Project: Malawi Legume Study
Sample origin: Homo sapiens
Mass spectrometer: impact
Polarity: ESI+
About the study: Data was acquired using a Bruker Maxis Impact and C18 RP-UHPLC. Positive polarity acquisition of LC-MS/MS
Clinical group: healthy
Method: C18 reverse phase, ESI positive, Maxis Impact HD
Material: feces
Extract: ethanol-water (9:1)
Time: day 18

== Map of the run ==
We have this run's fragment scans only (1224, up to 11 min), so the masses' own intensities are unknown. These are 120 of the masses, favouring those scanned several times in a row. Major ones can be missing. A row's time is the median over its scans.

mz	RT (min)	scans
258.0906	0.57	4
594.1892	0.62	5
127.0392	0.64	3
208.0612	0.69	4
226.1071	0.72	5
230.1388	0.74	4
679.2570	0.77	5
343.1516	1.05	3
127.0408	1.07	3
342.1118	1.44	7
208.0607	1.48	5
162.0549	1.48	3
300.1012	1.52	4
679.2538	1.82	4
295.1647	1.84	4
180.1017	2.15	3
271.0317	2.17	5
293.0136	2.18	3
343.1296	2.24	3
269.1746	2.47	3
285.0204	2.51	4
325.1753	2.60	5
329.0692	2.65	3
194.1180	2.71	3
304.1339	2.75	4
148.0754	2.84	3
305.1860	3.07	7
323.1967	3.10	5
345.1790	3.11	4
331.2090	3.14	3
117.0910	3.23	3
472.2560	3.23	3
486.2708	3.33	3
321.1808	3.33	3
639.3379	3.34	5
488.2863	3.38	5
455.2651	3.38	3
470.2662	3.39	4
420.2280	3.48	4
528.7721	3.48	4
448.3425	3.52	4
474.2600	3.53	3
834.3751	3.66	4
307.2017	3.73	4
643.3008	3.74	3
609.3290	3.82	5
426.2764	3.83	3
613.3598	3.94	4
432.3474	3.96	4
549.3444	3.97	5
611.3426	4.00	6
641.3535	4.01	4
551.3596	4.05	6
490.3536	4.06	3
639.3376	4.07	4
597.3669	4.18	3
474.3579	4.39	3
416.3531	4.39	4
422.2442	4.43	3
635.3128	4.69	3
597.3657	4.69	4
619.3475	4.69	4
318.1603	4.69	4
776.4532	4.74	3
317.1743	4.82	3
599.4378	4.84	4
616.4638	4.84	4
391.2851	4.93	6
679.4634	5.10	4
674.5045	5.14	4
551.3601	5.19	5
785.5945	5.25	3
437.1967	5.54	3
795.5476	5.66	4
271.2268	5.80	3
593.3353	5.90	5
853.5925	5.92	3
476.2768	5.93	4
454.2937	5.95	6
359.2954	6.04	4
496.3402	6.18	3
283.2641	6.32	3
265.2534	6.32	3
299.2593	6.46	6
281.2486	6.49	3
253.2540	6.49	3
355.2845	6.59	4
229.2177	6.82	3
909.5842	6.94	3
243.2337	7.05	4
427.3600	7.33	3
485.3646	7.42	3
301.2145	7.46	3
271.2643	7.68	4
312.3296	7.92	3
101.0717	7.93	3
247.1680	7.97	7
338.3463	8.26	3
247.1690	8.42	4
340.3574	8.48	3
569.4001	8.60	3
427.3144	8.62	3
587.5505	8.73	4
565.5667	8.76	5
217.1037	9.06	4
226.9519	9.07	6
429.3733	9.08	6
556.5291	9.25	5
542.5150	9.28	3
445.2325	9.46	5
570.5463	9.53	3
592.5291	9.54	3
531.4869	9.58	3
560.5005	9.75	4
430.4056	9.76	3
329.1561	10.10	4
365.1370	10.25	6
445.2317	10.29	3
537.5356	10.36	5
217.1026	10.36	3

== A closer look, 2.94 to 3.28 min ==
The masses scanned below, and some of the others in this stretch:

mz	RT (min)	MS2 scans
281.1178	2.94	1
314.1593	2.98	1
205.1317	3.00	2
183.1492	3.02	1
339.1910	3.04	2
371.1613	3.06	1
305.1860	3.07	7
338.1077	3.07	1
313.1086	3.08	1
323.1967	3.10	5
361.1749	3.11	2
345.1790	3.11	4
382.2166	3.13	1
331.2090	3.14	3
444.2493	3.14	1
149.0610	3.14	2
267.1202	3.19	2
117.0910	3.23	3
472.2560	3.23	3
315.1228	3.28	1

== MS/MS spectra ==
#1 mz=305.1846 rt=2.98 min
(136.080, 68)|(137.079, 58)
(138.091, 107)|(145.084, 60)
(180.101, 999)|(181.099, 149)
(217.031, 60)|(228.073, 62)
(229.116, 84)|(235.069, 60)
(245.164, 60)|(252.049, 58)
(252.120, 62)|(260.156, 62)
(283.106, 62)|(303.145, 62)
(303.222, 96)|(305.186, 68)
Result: Ion formula probably C17H25N2O3+. A better scan would help confirm this. Confidence 0.87.
Fragment ions:
138.091 C8H12NO+
180.101 C10H14NO2+
245.164 C15H21N2O+
305.186 C17H25N2O3+ precursor

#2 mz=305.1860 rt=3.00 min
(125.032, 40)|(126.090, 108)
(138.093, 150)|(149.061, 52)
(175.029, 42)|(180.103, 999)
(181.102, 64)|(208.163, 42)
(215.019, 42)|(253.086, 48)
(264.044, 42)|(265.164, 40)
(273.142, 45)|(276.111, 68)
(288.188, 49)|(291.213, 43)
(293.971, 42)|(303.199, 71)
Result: Composition C17H25N2O3+; not identified further. A better scan would help confirm this. Confidence 0.94.
Fragment ions:
149.061 C9H9O2+
180.103 C10H14NO2+
181.102 C14H13+

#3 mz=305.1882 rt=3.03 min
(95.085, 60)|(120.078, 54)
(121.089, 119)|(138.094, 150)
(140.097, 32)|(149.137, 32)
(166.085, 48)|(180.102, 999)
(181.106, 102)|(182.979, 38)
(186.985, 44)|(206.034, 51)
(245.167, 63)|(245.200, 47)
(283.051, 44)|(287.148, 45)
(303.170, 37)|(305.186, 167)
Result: Composition C17H25N2O3+; not identified further. A better scan would help confirm this. Confidence 0.93.
Fragment ions:
95.085 C7H11+
180.102 C10H14NO2+
305.186 C17H25N2O3+ precursor

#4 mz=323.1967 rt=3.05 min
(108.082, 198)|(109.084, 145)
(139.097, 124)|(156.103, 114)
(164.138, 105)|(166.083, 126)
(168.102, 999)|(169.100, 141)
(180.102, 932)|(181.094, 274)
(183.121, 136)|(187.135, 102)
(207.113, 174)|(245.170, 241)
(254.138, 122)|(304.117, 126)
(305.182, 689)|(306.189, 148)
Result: Ion C17H27N2O4+, likely [M+H]+ of C17H26N2O4; structure open. Confidence 0.72.
Fragment ions:
108.082 C7H10N+
156.103 C8H14NO2+
168.102 C9H14NO2+
180.102 C10H14NO2+
207.113 C11H15N2O2+
254.138 C13H20NO4+

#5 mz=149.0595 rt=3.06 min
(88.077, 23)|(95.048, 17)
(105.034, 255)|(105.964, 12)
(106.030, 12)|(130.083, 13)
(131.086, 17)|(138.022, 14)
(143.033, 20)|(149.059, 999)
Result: Ion C9H9O2+, likely [M+H]+ of C9H8O2; structure open. Confidence 0.97.
Chance of each structure for C9H8O2 [M+H]+:
0.26 Vinyl benzoate, C=COC(=O)c1ccccc1
0.74 not listed
Fragment ions:
95.048 C6H7O+
105.034 C7H5O+
149.059 C9H9O2+ precursor

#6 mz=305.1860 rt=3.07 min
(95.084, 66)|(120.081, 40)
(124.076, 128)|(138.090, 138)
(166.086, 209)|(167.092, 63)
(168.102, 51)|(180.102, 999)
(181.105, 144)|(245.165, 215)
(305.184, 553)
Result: Comes out with scan 4, and the two masses fit one molecule, C17H26N2O4, as [M+H]+ there and [M+H-H2O]+ here. The ion is then C17H25N2O3+.
Fragment ions:
95.084 C7H11+
124.076 C7H10NO+
138.090 C8H12NO+
166.086 C9H12NO2+
168.102 C9H14NO2+
180.102 C10H14NO2+
245.165 C15H21N2O+
305.184 C17H25N2O3+ precursor

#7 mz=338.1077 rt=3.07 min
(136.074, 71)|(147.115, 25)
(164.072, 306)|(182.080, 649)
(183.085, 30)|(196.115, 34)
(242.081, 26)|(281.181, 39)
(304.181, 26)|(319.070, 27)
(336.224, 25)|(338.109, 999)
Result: Ranked ion formulas (unconfirmed): C16H20NO5S+, score 0.17.

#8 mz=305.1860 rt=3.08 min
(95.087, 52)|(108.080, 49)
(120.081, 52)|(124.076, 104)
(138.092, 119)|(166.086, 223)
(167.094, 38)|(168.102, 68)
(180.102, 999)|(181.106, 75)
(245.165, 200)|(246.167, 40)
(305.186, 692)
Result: Comes out with scan 4, and the two masses fit one molecule, C17H26N2O4, as [M+H]+ there and [M+H-H2O]+ here. That would make the ion C17H25N2O3+.
Fragment ions:
95.087 C7H11+
108.080 C7H10N+
120.081 C8H10N+
124.076 C7H10NO+
138.092 C8H12NO+
166.086 C9H12NO2+
168.102 C9H14NO2+
180.102 C10H14NO2+
245.165 C15H21N2O+
305.186 C17H25N2O3+ precursor

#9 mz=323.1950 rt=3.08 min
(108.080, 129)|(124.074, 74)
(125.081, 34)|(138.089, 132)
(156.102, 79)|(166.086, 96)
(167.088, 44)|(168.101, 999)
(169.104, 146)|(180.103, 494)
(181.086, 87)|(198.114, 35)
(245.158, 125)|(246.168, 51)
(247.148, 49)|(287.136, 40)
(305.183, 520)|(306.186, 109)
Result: Ion formula probably C17H27N2O4+. Confidence 0.64.
Fragment ions:
108.080 C7H10N+
156.102 C8H14NO2+
166.086 C9H12NO2+
168.101 C9H14NO2+
180.103 C10H14NO2+
181.086 C10H13O3+

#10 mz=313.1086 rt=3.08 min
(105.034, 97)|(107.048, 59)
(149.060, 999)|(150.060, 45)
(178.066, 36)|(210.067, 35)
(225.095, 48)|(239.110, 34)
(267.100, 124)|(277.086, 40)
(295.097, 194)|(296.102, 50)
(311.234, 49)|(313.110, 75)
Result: Ion C18H17O5+, likely [M+H]+ of C18H16O5; structure open. Confidence 0.92.
Fragment ions:
105.034 C7H5O+
107.048 C7H7O+
149.060 C9H9O2+
267.100 C17H15O3+
295.097 C18H15O4+
313.110 C18H17O5+ precursor

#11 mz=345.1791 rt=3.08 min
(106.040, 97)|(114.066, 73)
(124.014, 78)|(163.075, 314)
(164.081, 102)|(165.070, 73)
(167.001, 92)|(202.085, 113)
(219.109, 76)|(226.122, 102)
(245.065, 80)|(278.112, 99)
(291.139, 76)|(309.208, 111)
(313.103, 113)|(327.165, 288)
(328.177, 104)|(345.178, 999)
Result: Appears at about the same time as scan 4, and the two masses fit one molecule, C17H26N2O4, as [M+H]+ there and [M+Na]+ here. That would make the ion C17H26N2NaO4+.

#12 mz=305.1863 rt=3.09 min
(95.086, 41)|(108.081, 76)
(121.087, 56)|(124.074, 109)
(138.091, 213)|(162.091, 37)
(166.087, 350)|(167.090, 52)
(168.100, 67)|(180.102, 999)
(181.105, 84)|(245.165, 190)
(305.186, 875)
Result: Comes out with scan 4, and the two masses fit one molecule, C17H26N2O4, as [M+H]+ there and [M+H-H2O]+ here. That would make the ion C17H25N2O3+.
Fragment ions:
95.086 C7H11+
108.081 C7H10N+
121.087 C5H13O3+
138.091 C8H12NO+
166.087 C9H12NO2+
180.102 C10H14NO2+
245.165 C15H21N2O+
305.186 C17H25N2O3+ precursor

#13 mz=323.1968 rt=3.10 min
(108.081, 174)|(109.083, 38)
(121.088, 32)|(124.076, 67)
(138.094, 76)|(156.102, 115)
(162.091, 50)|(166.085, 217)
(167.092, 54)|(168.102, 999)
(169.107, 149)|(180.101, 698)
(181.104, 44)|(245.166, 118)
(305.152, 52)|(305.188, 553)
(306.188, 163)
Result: Ion formula probably C17H27N2O4+. Confidence 0.64.
Fragment ions:
108.081 C7H10N+
124.076 C7H10NO+
156.102 C8H14NO2+
162.091 C10H12NO+
166.085 C9H12NO2+
168.102 C9H14NO2+
180.101 C10H14NO2+
245.166 C15H21N2O+
305.188 C17H25N2O3+

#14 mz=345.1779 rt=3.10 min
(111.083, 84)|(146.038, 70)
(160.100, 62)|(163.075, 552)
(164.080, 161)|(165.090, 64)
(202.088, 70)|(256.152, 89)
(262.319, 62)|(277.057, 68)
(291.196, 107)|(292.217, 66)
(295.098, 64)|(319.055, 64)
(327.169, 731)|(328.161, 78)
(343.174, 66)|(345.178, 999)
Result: Appears at about the same time as scan 4, and together they fit one molecule, C17H26N2O4, as [M+H]+ there and [M+Na]+ here. That would make the ion C17H26N2NaO4+.
Fragment ions:
163.075 C10H11O2+
165.090 C10H13O2+
256.152 C11H23NNaO4+
327.169 C17H24N2NaO3+

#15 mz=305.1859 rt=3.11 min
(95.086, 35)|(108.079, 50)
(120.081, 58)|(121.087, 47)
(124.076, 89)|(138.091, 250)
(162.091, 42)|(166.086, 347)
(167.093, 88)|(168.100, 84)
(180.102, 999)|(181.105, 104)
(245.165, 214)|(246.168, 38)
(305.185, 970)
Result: Comes out with scan 4, and the two masses fit one molecule, C17H26N2O4, as [M+H]+ there and [M+H-H2O]+ here. So this ion is probably C17H25N2O3+.
Fragment ions:
120.081 C8H10N+
124.076 C7H10NO+
138.091 C8H12NO+
162.091 C10H12NO+
166.086 C9H12NO2+
180.102 C10H14NO2+
245.165 C15H21N2O+
305.185 C17H25N2O3+ precursor

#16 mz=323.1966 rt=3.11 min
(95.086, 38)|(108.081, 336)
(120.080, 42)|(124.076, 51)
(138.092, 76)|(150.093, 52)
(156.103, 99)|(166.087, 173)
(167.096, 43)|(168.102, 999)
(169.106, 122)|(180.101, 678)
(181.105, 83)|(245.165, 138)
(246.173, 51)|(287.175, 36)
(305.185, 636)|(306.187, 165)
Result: Ion formula probably C17H27N2O4+. Confidence 0.64.
Fragment ions:
108.081 C7H10N+
120.080 C8H10N+
124.076 C7H10NO+
138.092 C8H12NO+
150.093 C9H12NO+
166.087 C9H12NO2+
168.102 C9H14NO2+
180.101 C10H14NO2+
245.165 C15H21N2O+
305.185 C17H25N2O3+

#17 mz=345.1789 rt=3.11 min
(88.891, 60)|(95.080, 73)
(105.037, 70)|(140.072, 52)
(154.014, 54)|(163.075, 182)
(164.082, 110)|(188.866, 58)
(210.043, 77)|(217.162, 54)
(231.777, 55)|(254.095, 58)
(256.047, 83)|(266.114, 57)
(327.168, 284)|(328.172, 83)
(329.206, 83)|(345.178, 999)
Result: Appears at about the same time as scan 4, and the two masses fit one molecule, C17H26N2O4, as [M+H]+ there and [M+Na]+ here. That would make the ion C17H26N2NaO4+.

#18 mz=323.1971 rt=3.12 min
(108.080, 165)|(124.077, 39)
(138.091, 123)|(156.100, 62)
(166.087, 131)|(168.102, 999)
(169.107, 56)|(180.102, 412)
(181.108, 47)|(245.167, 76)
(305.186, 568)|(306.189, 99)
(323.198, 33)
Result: Ion formula probably C17H27N2O4+. Confidence 0.64.
Fragment ions:
108.080 C7H10N+
138.091 C8H12NO+
166.087 C9H12NO2+
168.102 C9H14NO2+
180.102 C10H14NO2+
245.167 C15H21N2O+
305.186 C17H25N2O3+
323.198 C17H27N2O4+ precursor

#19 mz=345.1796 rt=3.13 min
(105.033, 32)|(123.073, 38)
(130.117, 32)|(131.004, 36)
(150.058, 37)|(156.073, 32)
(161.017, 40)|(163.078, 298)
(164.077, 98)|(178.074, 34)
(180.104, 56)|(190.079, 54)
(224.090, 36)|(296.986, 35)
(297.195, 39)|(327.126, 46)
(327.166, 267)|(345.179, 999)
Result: Comes out with scan 4, and the two masses fit one molecule, C17H26N2O4, as [M+H]+ there and [M+Na]+ here. So this ion is probably C17H26N2NaO4+.

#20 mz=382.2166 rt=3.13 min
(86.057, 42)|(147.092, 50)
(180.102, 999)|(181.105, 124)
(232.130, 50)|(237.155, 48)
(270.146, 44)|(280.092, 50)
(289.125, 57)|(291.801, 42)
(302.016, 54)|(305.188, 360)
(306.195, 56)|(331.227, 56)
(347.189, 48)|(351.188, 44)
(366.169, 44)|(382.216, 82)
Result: Ranked ion formulas (unconfirmed): C19H32N3O3S+, score 0.10.

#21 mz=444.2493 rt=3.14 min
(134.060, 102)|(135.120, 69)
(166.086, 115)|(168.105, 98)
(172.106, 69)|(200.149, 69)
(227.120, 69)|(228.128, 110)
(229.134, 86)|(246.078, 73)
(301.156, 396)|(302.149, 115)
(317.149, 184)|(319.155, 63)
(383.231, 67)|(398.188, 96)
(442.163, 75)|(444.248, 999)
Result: Not annotated.

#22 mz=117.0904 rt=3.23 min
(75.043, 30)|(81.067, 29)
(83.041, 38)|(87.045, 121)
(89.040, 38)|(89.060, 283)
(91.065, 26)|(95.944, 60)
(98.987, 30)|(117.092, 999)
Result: Ion C6H13O2+, likely [M+H]+ of C6H12O2; structure open. Confidence 0.96.
Chance of each structure for C6H12O2 [M+H]+:
0.44 Butyl acetate, CCCCOC(C)=O
0.08 ethyl butanoate, CCCC(=O)OCC
0.08 4-ethyl-5-methyl-1,3-dioxolane, CCC1OCOC1C
0.40 not listed
Fragment ions:
87.045 C4H7O2+
89.060 C4H9O2+
117.092 C6H13O2+ precursor

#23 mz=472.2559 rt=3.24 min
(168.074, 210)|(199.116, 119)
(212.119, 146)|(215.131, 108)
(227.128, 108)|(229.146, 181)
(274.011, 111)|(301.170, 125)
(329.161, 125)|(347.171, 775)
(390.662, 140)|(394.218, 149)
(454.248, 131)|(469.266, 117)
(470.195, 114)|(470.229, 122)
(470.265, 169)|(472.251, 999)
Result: Precursor loses H2O to 454.248.

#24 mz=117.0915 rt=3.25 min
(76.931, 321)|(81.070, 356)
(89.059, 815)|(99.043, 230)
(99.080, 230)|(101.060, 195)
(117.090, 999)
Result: Ion C6H13O2+, likely [M+H]+ of C6H12O2; structure open. Confidence 0.97.
Chance of each structure for C6H12O2 [M+H]+:
0.44 Butyl acetate, CCCCOC(C)=O
0.09 5-methyldioxepane, CC1CCOOCC1
0.09 4-methyldioxepane, CC1CCCOOC1
0.38 not listed
Fragment ions:
81.070 C6H9+
89.059 C4H9O2+
99.080 C6H11O+
101.060 C5H9O2+
117.090 C6H13O2+ precursor

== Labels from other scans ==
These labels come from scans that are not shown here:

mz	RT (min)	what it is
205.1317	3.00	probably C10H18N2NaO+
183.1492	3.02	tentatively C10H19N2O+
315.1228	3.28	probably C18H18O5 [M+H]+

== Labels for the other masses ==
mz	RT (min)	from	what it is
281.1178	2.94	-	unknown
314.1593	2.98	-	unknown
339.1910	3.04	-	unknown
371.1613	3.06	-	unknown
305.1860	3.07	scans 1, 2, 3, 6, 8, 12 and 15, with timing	probably [M+H-H2O]+ of the molecule that gives 323.1967 (C17H26N2O4)
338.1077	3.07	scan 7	unknown
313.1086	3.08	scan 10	probably C18H16O5 [M+H]+
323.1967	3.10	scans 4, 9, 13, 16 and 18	probably C17H26N2O4 [M+H]+
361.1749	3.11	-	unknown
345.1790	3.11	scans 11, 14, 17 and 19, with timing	probably [M+Na]+ of the molecule that gives 323.1967 (C17H26N2O4)
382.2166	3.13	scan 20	unknown
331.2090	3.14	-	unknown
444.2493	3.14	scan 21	unknown
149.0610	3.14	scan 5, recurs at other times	probably C9H8O2 [M+H]+ (perhaps background, or a peak's tail)
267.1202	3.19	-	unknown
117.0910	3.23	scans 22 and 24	probably C6H12O2 [M+H]+
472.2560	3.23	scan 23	unknown

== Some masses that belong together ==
- At 3.10 min, 3 masses probably come from one molecule, C17H26N2O4: 323.1967 [M+H]+, 345.1790 [M+Na]+ and 305.1860 [M+H-H2O]+.